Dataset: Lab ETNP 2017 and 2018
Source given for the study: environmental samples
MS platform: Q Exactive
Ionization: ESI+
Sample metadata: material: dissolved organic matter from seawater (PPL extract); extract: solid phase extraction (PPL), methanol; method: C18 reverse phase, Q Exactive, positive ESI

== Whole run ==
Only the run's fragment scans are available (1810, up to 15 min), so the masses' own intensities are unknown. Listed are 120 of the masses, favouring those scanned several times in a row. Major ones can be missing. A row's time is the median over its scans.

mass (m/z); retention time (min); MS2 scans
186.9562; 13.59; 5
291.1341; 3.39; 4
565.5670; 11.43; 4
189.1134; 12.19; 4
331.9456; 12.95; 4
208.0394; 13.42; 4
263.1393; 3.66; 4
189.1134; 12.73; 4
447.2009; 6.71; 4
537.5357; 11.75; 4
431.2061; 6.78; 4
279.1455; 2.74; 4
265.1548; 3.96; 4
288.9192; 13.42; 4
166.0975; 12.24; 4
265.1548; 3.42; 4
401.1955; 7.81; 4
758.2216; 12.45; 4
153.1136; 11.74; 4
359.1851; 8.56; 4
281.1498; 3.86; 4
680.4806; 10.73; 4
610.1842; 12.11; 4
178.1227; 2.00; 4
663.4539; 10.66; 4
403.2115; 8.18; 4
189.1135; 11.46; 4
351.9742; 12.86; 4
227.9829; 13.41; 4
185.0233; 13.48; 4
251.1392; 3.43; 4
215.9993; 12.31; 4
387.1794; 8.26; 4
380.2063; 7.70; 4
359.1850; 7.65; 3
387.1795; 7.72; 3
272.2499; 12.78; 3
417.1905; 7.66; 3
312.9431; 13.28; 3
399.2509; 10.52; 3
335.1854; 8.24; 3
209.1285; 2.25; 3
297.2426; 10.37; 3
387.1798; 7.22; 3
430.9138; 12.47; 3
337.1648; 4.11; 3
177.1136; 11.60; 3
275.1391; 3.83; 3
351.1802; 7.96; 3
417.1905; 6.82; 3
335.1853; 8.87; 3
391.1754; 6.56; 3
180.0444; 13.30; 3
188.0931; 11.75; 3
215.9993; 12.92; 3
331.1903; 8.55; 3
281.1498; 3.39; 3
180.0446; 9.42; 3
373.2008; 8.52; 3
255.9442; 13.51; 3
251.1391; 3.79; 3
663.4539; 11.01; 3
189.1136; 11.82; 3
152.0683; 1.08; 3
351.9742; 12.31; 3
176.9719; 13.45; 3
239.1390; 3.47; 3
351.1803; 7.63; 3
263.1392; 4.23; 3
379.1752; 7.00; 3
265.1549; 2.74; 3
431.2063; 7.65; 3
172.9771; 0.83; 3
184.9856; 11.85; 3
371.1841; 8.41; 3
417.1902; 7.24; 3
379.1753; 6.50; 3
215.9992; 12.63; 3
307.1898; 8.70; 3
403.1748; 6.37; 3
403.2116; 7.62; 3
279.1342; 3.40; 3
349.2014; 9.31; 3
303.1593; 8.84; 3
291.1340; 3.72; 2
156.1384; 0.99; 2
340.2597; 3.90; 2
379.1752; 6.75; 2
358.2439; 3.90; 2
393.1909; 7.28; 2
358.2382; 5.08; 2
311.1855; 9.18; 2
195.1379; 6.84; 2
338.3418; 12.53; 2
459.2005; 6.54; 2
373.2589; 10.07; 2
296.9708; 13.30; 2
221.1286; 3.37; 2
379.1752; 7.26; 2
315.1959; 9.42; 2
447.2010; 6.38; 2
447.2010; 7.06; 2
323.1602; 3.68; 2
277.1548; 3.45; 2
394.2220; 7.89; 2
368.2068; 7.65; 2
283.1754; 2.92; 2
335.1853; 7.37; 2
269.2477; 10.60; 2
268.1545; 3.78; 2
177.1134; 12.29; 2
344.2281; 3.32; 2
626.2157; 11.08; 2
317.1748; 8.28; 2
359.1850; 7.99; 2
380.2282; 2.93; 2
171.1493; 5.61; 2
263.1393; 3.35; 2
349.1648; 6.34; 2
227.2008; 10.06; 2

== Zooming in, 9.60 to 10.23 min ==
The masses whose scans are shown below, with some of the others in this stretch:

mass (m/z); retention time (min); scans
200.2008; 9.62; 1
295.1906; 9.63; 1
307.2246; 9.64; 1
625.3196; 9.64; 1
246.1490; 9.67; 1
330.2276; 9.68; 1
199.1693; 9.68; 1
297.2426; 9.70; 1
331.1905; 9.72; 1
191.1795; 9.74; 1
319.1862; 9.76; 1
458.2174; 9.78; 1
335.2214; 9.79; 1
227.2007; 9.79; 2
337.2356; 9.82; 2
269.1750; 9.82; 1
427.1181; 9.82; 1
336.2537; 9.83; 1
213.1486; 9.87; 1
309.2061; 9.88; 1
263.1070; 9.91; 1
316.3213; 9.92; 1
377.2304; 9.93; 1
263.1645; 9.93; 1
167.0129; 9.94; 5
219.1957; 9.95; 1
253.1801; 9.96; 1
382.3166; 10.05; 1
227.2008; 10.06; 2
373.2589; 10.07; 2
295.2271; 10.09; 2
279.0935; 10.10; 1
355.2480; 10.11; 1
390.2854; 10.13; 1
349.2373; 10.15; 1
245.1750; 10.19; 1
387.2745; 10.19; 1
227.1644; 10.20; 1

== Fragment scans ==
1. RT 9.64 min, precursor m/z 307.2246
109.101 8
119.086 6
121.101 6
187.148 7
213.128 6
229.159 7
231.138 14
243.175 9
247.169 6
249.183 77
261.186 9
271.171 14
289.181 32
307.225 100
Best ion formula, uncertain: C17H32NaO3+. A better scan would help confirm this. Confidence 0.84.
Fragment ions: m/z 109.101 C8H13+ (C9H19NaO3 lost); m/z 119.086 C9H11+; m/z 121.101 C9H13+; m/z 187.148 C14H19+; m/z 249.183 C14H26NaO2+ (C3H6O lost); m/z 307.225 C17H32NaO3+ (precursor)

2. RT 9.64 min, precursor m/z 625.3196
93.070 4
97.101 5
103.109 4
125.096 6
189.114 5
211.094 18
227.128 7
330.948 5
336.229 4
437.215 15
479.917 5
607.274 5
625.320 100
Best ion formula, uncertain: C30H50NaO12+.
Fragment ions: m/z 93.070 C7H9+; m/z 97.101 C7H13+; m/z 125.096 C8H13O+; m/z 211.094 C9H16NaO4+; m/z 227.128 C12H19O4+; m/z 336.229 C20H32O4+•; m/z 437.215 C21H34NaO8+ (C9H16O4 lost); m/z 625.320 C30H50NaO12+ (precursor)

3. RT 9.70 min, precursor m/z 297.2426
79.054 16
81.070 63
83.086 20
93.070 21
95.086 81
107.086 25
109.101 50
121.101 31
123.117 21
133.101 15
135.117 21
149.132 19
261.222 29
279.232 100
The ion is C18H33O3+. Confidence 1.00.
Fragment ions: m/z 79.054 C6H7+; m/z 81.070 C6H9+; m/z 83.086 C6H11+; m/z 93.070 C7H9+; m/z 95.086 C7H11+; m/z 107.086 C8H11+ (C10H22O3 lost); m/z 109.101 C8H13+ (C10H20O3 lost); m/z 121.101 C9H13+ (C9H20O3 lost); m/z 123.117 C9H15+ (C9H18O3 lost); m/z 133.101 C10H13+; m/z 135.117 C10H15+ (C8H18O3 lost); m/z 149.132 C11H17+ (C7H16O3 lost); m/z 261.222 C18H29O+ (2 H2O lost); m/z 279.232 C18H31O2+ (H2O lost)

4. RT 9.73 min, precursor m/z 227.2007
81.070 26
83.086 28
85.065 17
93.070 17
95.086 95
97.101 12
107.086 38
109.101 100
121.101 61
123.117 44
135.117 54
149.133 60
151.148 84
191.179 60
The ion is C14H27O2+. Confidence 1.00.
Fragment ions: m/z 81.070 C6H9+ (C8H18O2 lost); m/z 83.086 C6H11+ (C8H16O2 lost); m/z 85.065 C5H9O+ (C9H18O lost); m/z 93.070 C7H9+; m/z 95.086 C7H11+ (C7H16O2 lost); m/z 97.101 C7H13+ (C7H14O2 lost); m/z 107.086 C8H11+; m/z 109.101 C8H13+ (C6H14O2 lost); m/z 121.101 C9H13+; m/z 123.117 C9H15+ (C5H12O2 lost); m/z 149.133 C11H17+; m/z 151.148 C11H19+ (C3H8O2 lost); m/z 191.179 C14H23+ (2 H2O lost)

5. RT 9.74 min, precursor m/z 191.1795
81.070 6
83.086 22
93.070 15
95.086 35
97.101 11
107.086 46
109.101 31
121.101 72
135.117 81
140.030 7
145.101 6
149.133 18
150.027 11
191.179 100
The ion is C14H23+. Confidence 1.00.
Fragment ions: m/z 81.070 C6H9+ (C8H14 lost); m/z 83.086 C6H11+ (C8H12 lost); m/z 93.070 C7H9+ (C7H14 lost); m/z 95.086 C7H11+ (C7H12 lost); m/z 97.101 C7H13+ (C7H10 lost); m/z 107.086 C8H11+ (C6H12 lost); m/z 109.101 C8H13+ (C6H10 lost); m/z 121.101 C9H13+ (C5H10 lost); m/z 135.117 C10H15+ (C4H8 lost); m/z 149.133 C11H17+ (C3H6 lost); m/z 191.179 C14H23+ (precursor)

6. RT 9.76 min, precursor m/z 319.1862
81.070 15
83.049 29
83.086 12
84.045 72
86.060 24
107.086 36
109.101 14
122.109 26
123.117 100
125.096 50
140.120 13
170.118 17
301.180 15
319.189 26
C14H27N2O6+; most likely C14H23NO6 as [M+NH4]+. No structure assigned. This ion alone may not settle the call. Confidence 0.86.
Fragment ions: m/z 81.070 C6H9+; m/z 83.049 C5H7O+; m/z 83.086 C6H11+; m/z 84.045 C4H6NO+; m/z 86.060 C4H8NO+; m/z 107.086 C8H11+; m/z 109.101 C8H13+; m/z 123.117 C9H15+ (C5H12N2O6 lost); m/z 125.096 C8H13O+ (C6H14N2O5 lost); m/z 170.118 C9H16NO2+ (C5H11NO4 lost); m/z 319.189 C14H27N2O6+ (precursor)

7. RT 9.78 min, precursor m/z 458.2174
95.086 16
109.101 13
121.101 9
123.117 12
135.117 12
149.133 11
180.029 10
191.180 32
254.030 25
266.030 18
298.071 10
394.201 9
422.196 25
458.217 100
[M+H]+ of C25H31NO7; best candidate, uncertain: Thallusin, CC1(C)CCCC2(C)C1CCC1(C)OC(C(=O)O)=C(c3ccc(C(=O)O)nc3C(=O)O)CC12. Confidence 0.63.
Chance of each structure for C25H31NO7 [M+H]+: Thallusin, CC1(C)CCCC2(C)C1CCC1(C)OC(C(=O)O)=C(c3ccc(C(=O)O)nc3C(=O)O)CC12: 0.63; CC1(C)CCCC2(C)C1CCC1(C)OC(=C(C(=O)O)c3ccc(C(=O)O)nc3C(=O)O)CC12: 0.06; CC1(C)CCCC2(C)C1CCC1(C)OCC(=C(C(=O)O)c3ccc(C(=O)O)nc3C(=O)O)C12: 0.04; something else: 0.27
Fragment ions: m/z 95.086 C7H11+; m/z 109.101 C8H13+; m/z 121.101 C9H13+; m/z 123.117 C9H15+; m/z 135.117 C10H15+; m/z 149.133 C11H17+; m/z 180.029 C8H6NO4+; m/z 191.180 C14H23+; m/z 254.030 C10H8NO7+; m/z 266.030 C11H8NO7+ (C14H24 lost); m/z 298.071 C16H12NO5+ (C9H20O2 lost); m/z 394.201 C24H28NO4+ (CH2O2 + H2O lost); m/z 422.196 C25H28NO5+ (2 H2O lost); m/z 458.217 C25H32NO7+ (precursor)

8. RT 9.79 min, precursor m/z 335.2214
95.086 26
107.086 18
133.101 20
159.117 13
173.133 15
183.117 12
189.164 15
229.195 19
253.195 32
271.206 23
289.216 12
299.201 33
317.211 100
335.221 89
The ion is C20H31O4+. Confidence 1.00.
Chance of each structure for C20H30O4 [M+H]+: CC1(C)CCCC2(C)C1CCC13C(O)OC4OC(=O)C(CCC21)C43: 0.06; CC(C)(O)C(=O)CC12CCC3C(C)(C)CCCC3(C)C1=CC(=O)O2: 0.04; C=CC1(C)CC(O)C2(CCC3C(C)(C(=O)O)CCCC3(C)C2=O)C1: 0.04; CC1(C)CCCC2(C)C1CC(=O)C1(C)C(=O)C(CC(=O)O)CCC12: 0.04; something else: 0.82
Fragment ions: m/z 95.086 C7H11+; m/z 107.086 C8H11+; m/z 133.101 C10H13+; m/z 159.117 C12H15+ (C8H16O4 lost); m/z 173.133 C13H17+ (C7H14O4 lost); m/z 183.117 C14H15+; m/z 189.164 C14H21+ (C6H10O4 lost); m/z 229.195 C17H25+ (C3H6O4 lost); m/z 253.195 C19H25+; m/z 271.206 C19H27O+ (CH2O2 + H2O lost); m/z 289.216 C19H29O2+ (CH2O2 lost); m/z 299.201 C20H27O2+ (2 H2O lost); m/z 317.211 C20H29O3+ (H2O lost); m/z 335.221 C20H31O4+ (precursor)

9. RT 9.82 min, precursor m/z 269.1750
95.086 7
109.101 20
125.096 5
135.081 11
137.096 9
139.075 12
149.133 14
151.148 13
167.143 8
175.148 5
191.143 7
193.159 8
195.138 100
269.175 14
C15H25O4+; most likely C15H24O4 as [M+H]+. No structure assigned. Confidence 0.91.
Fragment ions: m/z 95.086 C7H11+ (C8H14O4 lost); m/z 109.101 C8H13+ (C7H12O4 lost); m/z 125.096 C8H13O+ (C7H12O3 lost); m/z 135.081 C9H11O+ (C6H14O3 lost); m/z 137.096 C9H13O+ (C6H12O3 lost); m/z 139.075 C8H11O2+ (C7H14O2 lost); m/z 149.133 C11H17+ (C4H8O4 lost); m/z 151.148 C11H19+ (C4H6O4 lost); m/z 167.143 C11H19O+ (C4H6O3 lost); m/z 175.148 C13H19+ (C2H6O4 lost); m/z 191.143 C13H19O+ (C2H6O3 lost); m/z 193.159 C13H21O+ (C2H4O3 lost); m/z 195.138 C12H19O2+ (C3H6O2 lost); m/z 269.175 C15H25O4+ (precursor)

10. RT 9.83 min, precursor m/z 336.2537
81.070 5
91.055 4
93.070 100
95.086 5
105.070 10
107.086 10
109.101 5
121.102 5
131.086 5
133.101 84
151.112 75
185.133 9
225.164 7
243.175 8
The ion is C20H34NO3+. Confidence 1.00.
Fragment ions: m/z 81.070 C6H9+; m/z 91.055 C7H7+; m/z 93.070 C7H9+; m/z 95.086 C7H11+; m/z 105.070 C8H9+; m/z 107.086 C8H11+; m/z 109.101 C8H13+; m/z 121.102 C9H13+; m/z 131.086 C10H11+; m/z 133.101 C10H13+; m/z 151.112 C10H15O+ (C10H19NO2 lost); m/z 225.164 C17H21+; m/z 243.175 C17H23O+

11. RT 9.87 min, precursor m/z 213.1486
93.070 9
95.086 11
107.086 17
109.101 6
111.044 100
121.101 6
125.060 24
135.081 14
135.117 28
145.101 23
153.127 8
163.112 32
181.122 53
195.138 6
C12H21O3+; most likely C12H20O3 as [M+H]+. No structure assigned. Confidence 0.95.
Fragment ions: m/z 93.070 C7H9+ (C5H12O3 lost); m/z 95.086 C7H11+ (C5H10O3 lost); m/z 107.086 C8H11+ (C4H10O3 lost); m/z 109.101 C8H13+ (C4H8O3 lost); m/z 111.044 C6H7O2+ (C6H14O lost); m/z 121.101 C9H13+ (C3H8O3 lost); m/z 125.060 C7H9O2+ (C5H12O lost); m/z 135.081 C9H11O+; m/z 135.117 C10H15+ (C2H6O3 lost); m/z 145.101 C11H13+; m/z 153.127 C10H17O+ (C2H4O2 lost); m/z 163.112 C11H15O+; m/z 181.122 C11H17O2+ (CH4O lost); m/z 195.138 C12H19O2+ (H2O lost)

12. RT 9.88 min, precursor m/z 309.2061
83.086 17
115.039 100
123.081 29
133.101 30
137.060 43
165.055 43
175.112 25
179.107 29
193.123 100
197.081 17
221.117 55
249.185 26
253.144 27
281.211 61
The ion is C18H29O4+. Confidence 1.00.
Fragment ions: m/z 83.086 C6H11+; m/z 115.039 C5H7O3+ (C13H22O lost); m/z 123.081 C8H11O+ (C10H18O3 lost); m/z 133.101 C10H13+ (C8H16O4 lost); m/z 137.060 C8H9O2+ (C10H20O2 lost); m/z 165.055 C9H9O3+ (C9H20O lost); m/z 175.112 C12H15O+ (C6H14O3 lost); m/z 179.107 C11H15O2+ (C7H14O2 lost); m/z 193.123 C12H17O2+ (C6H12O2 lost); m/z 197.081 C10H13O4+ (C8H16 lost); m/z 221.117 C13H17O3+ (C5H12O lost); m/z 249.185 C16H25O2+ (C2H4O2 lost); m/z 253.144 C14H21O4+ (C4H8 lost); m/z 281.211 C17H29O3+ (CO lost)

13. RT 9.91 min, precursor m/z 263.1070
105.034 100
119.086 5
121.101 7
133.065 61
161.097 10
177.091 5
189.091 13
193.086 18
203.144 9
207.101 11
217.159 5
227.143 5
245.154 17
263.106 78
Best ion formula, uncertain: C18H15O2+. May be an in-source fragment. Confidence 0.85.
Fragment ions: m/z 105.034 C7H5O+ (C11H10O lost); m/z 133.065 C9H9O+ (C9H6O lost); m/z 263.106 C18H15O2+ (precursor)

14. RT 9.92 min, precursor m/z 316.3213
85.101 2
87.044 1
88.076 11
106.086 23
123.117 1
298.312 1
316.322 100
The ion is C19H42NO2+. Confidence 1.00.
Fragment ions: m/z 85.101 C6H13+; m/z 316.322 C19H42NO2+ (precursor)

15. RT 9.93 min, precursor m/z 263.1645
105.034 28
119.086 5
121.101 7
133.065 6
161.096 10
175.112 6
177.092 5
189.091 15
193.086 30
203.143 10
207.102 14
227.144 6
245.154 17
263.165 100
The ion is C16H23O3+. Confidence 1.00.
Fragment ions: m/z 105.034 C7H5O+ (C9H18O2 lost); m/z 119.086 C9H11+ (C7H12O3 lost); m/z 121.101 C9H13+ (C7H10O3 lost); m/z 133.065 C9H9O+ (C7H14O2 lost); m/z 161.096 C11H13O+ (C5H10O2 lost); m/z 175.112 C12H15O+ (C4H8O2 lost); m/z 177.092 C11H13O2+ (C5H10O lost); m/z 189.091 C12H13O2+ (C4H10O lost); m/z 193.086 C11H13O3+ (C5H10 lost); m/z 203.143 C14H19O+ (C2H4O2 lost); m/z 207.102 C12H15O3+ (C4H8 lost); m/z 227.144 C16H19O+ (2 H2O lost); m/z 245.154 C16H21O2+ (H2O lost); m/z 263.165 C16H23O3+ (precursor)

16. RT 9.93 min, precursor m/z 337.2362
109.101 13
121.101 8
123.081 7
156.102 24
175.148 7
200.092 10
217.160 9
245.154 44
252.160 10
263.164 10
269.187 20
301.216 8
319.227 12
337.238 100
C20H33O4+; most likely C20H32O4 as [M+H]+. No structure assigned. Confidence 0.84.
Fragment ions: m/z 109.101 C8H13+; m/z 121.101 C9H13+; m/z 123.081 C8H11O+; m/z 175.148 C13H19+ (C7H14O4 lost); m/z 217.160 C15H21O+ (C5H12O3 lost); m/z 263.164 C16H23O3+ (C4H10O lost); m/z 301.216 C20H29O2+ (2 H2O lost); m/z 319.227 C20H31O3+ (H2O lost); m/z 337.238 C20H33O4+ (precursor)

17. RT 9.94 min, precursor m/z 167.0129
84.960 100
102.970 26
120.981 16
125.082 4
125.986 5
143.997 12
Reads as inorganic or metal-containing ion. Confidence 0.80.

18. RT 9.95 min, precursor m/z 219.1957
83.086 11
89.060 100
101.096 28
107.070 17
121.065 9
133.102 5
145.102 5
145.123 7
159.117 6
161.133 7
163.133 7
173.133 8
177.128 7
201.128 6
Tentatively 1-[2-(2-butoxyethoxy)ethoxy]butane, CCCCOCCOCCOCCCC or a related isomer (C12H26O3, [M+H]+). Confidence 0.51.
Fragment ions: m/z 83.086 C6H11+; m/z 101.096 C6H13O+ (C6H14O2 lost); m/z 107.070 C4H11O3+ (C8H16 lost); m/z 145.123 C8H17O2+ (C4H10O lost); m/z 163.133 C8H19O3+ (C4H8 lost)

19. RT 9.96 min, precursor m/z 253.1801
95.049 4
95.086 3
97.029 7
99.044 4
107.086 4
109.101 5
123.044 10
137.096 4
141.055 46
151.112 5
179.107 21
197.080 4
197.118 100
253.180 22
C15H25O3+; most likely C15H24O3 as [M+H]+. No structure assigned. Confidence 0.95.
Fragment ions: m/z 97.029 C5H5O2+ (C10H20O lost); m/z 109.101 C8H13+ (C7H12O3 lost); m/z 123.044 C7H7O2+ (C8H18O lost); m/z 137.096 C9H13O+ (C6H12O2 lost); m/z 141.055 C7H9O3+ (C8H16 lost); m/z 151.112 C10H15O+ (C5H10O2 lost); m/z 179.107 C11H15O2+ (C4H10O lost); m/z 197.118 C11H17O3+ (C4H8 lost); m/z 253.180 C15H25O3+ (precursor)

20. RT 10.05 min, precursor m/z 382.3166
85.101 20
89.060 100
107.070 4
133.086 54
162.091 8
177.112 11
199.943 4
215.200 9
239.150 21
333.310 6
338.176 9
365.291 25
C19H44NO6+; most likely C19H40O6 as [M+NH4]+. No structure assigned. Confidence 0.98.
Fragment ions: m/z 85.101 C6H13+; m/z 89.060 C4H9O2+; m/z 107.070 C4H11O3+; m/z 133.086 C6H13O3+; m/z 177.112 C8H17O4+; m/z 239.150 C10H23O6+ (C9H21N lost); m/z 365.291 C19H41O6+ (NH3 lost)

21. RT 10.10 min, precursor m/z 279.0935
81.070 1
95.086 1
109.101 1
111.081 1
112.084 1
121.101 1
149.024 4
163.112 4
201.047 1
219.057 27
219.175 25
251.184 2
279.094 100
The ion is C18H16OP+.

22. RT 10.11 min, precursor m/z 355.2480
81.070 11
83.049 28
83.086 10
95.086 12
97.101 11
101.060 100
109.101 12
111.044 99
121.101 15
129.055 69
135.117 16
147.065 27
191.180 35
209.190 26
The ion is C20H35O5+. Confidence 0.98.
Fragment ions: m/z 81.070 C6H9+; m/z 83.049 C5H7O+; m/z 83.086 C6H11+; m/z 95.086 C7H11+; m/z 97.101 C7H13+; m/z 101.060 C5H9O2+; m/z 109.101 C8H13+; m/z 111.044 C6H7O2+; m/z 121.101 C9H13+; m/z 129.055 C6H9O3+; m/z 135.117 C10H15+; m/z 147.065 C6H11O4+; m/z 191.180 C14H23+ (C6H12O5 lost); m/z 209.190 C14H25O+ (C6H10O4 lost)

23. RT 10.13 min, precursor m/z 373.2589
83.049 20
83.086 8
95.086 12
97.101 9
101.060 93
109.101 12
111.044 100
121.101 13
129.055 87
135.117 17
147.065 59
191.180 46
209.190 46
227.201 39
C20H37O6+; most likely C20H36O6 as [M+H]+. No structure assigned. Confidence 0.98.
Fragment ions: m/z 83.049 C5H7O+; m/z 83.086 C6H11+; m/z 95.086 C7H11+; m/z 97.101 C7H13+; m/z 101.060 C5H9O2+; m/z 109.101 C8H13+; m/z 111.044 C6H7O2+; m/z 121.101 C9H13+; m/z 129.055 C6H9O3+; m/z 135.117 C10H15+; m/z 147.065 C6H11O4+; m/z 191.180 C14H23+ (C6H14O6 lost); m/z 209.190 C14H25O+ (C6H12O5 lost); m/z 227.201 C14H27O2+ (C6H10O4 lost)

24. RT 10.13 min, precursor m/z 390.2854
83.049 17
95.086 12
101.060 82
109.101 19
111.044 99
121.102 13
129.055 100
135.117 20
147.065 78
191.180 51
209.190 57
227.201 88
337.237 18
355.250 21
Comes out with scan 23, and together they fit one molecule, C20H36O6, as [M+H]+ there and [M+NH4]+ here. The ion is then C20H40NO6+.
Fragment ions: m/z 83.049 C5H7O+; m/z 95.086 C7H11+; m/z 101.060 C5H9O2+; m/z 109.101 C8H13+; m/z 111.044 C6H7O2+; m/z 121.102 C9H13+; m/z 129.055 C6H9O3+; m/z 135.117 C10H15+; m/z 147.065 C6H11O4+; m/z 191.180 C14H23+; m/z 209.190 C14H25O+ (C6H15NO5 lost); m/z 227.201 C14H27O2+ (C6H13NO4 lost); m/z 337.237 C20H33O4+ (2 H2O + NH3 lost); m/z 355.250 C20H35O5+ (H2O + NH3 lost)

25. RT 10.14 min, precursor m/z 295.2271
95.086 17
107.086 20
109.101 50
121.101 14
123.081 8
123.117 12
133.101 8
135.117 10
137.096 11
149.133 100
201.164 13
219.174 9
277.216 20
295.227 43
The ion is C18H31O3+. Confidence 1.00.
Fragment ions: m/z 95.086 C7H11+; m/z 107.086 C8H11+ (C10H20O3 lost); m/z 109.101 C8H13+ (C10H18O3 lost); m/z 121.101 C9H13+ (C9H18O3 lost); m/z 123.081 C8H11O+ (C10H20O2 lost); m/z 123.117 C9H15+ (C9H16O3 lost); m/z 133.101 C10H13+ (C8H18O3 lost); m/z 135.117 C10H15+ (C8H16O3 lost); m/z 137.096 C9H13O+ (C9H18O2 lost); m/z 149.133 C11H17+ (C7H14O3 lost); m/z 201.164 C15H21+; m/z 219.174 C15H23O+ (C3H8O2 lost); m/z 277.216 C18H29O2+ (H2O lost); m/z 295.227 C18H31O3+ (precursor)

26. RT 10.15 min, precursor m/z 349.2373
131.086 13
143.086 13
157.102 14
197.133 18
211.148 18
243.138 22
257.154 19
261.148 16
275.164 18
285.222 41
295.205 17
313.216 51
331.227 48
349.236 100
The ion is C21H33O4+. Confidence 1.00.
Fragment ions: m/z 131.086 C10H11+; m/z 143.086 C11H11+; m/z 157.102 C12H13+ (C9H20O4 lost); m/z 261.148 C16H21O3+ (C5H12O lost); m/z 275.164 C17H23O3+ (C4H10O lost); m/z 285.222 C20H29O+ (CH2O2 + H2O lost); m/z 295.205 C21H27O+ (3 H2O lost); m/z 313.216 C21H29O2+ (2 H2O lost); m/z 331.227 C21H31O3+ (H2O lost); m/z 349.236 C21H33O4+ (precursor)

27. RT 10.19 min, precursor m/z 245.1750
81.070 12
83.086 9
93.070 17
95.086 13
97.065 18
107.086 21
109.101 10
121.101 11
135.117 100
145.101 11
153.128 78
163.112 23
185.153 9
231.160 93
C13H25O4+; most likely C13H24O4 as [M+H]+. No structure assigned. Confidence 0.99. Likely class: Fatty Acyls.
Chance of each structure for C13H24O4 [M+H]+: Dimethyl undecanedioate, COC(=O)CCCCCCCCCC(=O)OC: 0.14; 12-methoxy-12-oxododecanoic acid, COC(=O)CCCCCCCCCCC(=O)O: 0.04; something else: 0.82
Fragment ions: m/z 81.070 C6H9+ (C7H16O4 lost); m/z 83.086 C6H11+ (C7H14O4 lost); m/z 93.070 C7H9+; m/z 95.086 C7H11+ (C6H14O4 lost); m/z 97.065 C6H9O+ (C7H16O3 lost); m/z 107.086 C8H11+; m/z 109.101 C8H13+ (C5H12O4 lost); m/z 121.101 C9H13+; m/z 135.117 C10H15+; m/z 145.101 C11H13+; m/z 153.128 C10H17O+ (C3H8O3 lost); m/z 163.112 C11H15O+; m/z 185.153 C11H21O2+ (C2H4O2 lost); m/z 231.160 C12H23O4+ (CH2 lost)

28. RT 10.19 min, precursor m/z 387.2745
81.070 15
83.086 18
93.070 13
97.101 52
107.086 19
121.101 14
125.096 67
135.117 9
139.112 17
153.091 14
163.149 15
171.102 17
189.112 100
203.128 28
C21H39O6+; most likely C21H38O6 as [M+H]+. No structure assigned. Confidence 0.76.
Fragment ions: m/z 81.070 C6H9+; m/z 83.086 C6H11+; m/z 93.070 C7H9+; m/z 97.101 C7H13+; m/z 107.086 C8H11+; m/z 121.101 C9H13+; m/z 125.096 C8H13O+; m/z 135.117 C10H15+; m/z 139.112 C9H15O+; m/z 153.091 C9H13O2+; m/z 163.149 C12H19+; m/z 171.102 C9H15O3+; m/z 189.112 C9H17O4+ (C12H22O2 lost); m/z 203.128 C10H19O4+ (C11H20O2 lost)

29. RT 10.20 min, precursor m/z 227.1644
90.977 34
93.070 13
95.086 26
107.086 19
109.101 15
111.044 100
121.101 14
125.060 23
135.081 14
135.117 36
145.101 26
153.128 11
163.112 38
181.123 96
The ion is C13H23O3+. Confidence 0.99.
Fragment ions: m/z 93.070 C7H9+ (C6H14O3 lost); m/z 95.086 C7H11+ (C6H12O3 lost); m/z 107.086 C8H11+ (C5H12O3 lost); m/z 109.101 C8H13+ (C5H10O3 lost); m/z 111.044 C6H7O2+ (C7H16O lost); m/z 121.101 C9H13+ (C4H10O3 lost); m/z 125.060 C7H9O2+ (C6H14O lost); m/z 135.117 C10H15+ (C3H8O3 lost); m/z 145.101 C11H13+; m/z 153.128 C10H17O+ (C3H6O2 lost); m/z 163.112 C11H15O+; m/z 181.123 C11H17O2+ (C2H6O lost)

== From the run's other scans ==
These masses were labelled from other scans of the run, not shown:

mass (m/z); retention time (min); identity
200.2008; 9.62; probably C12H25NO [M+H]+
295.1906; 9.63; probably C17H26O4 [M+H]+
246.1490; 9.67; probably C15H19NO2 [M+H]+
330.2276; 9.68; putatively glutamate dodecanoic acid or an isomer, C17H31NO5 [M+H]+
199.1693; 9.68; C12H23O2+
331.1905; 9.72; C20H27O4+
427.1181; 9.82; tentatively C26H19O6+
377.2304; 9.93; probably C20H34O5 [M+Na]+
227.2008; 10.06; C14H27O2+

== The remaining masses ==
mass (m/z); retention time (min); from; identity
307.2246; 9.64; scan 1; tentatively C17H32NaO3+
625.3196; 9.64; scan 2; tentatively C30H50NaO12+
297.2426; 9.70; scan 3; C18H33O3+
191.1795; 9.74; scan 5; C14H23+
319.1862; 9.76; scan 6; probably C14H23NO6 [M+NH4]+
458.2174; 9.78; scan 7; tentatively Thallusin, C25H31NO7 [M+H]+
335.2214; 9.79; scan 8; C20H31O4+
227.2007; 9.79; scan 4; C14H27O2+
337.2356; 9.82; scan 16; probably C20H32O4 [M+H]+
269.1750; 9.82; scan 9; probably C15H24O4 [M+H]+
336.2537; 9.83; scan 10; C20H34NO3+
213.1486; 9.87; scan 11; probably C12H20O3 [M+H]+
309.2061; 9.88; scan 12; C18H29O4+
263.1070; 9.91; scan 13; tentatively C18H15O2+
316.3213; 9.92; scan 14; C19H42NO2+
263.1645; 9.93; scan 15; C16H23O3+
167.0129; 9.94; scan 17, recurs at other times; probably an inorganic or metal-containing ion (perhaps background, or a peak's tail)
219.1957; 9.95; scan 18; tentatively 1-[2-(2-butoxyethoxy)ethoxy]butane or an isomer, C12H26O3 [M+H]+, usually a lab contaminant
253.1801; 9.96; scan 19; probably C15H24O3 [M+H]+
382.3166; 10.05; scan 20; probably C19H40O6 [M+NH4]+
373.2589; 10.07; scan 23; probably C20H36O6 [M+H]+
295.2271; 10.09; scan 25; C18H31O3+
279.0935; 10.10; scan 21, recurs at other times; probably C18H16OP+ (perhaps background, or a peak's tail)
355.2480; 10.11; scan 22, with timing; probably [M+H-H2O]+ of the molecule that gives 373.2589 (C20H36O6)
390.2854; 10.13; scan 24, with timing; probably [M+NH4]+ of the molecule that gives 373.2589 (C20H36O6)
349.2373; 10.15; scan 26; C21H33O4+
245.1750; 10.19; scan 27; probably C13H24O4 [M+H]+
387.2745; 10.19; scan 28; probably C21H38O6 [M+H]+
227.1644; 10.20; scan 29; C13H23O3+

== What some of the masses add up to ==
- At 10.07 min, 3 masses probably come from one molecule, C20H36O6: 373.2589 [M+H]+, 390.2854 [M+NH4]+ and 355.2480 [M+H-H2O]+.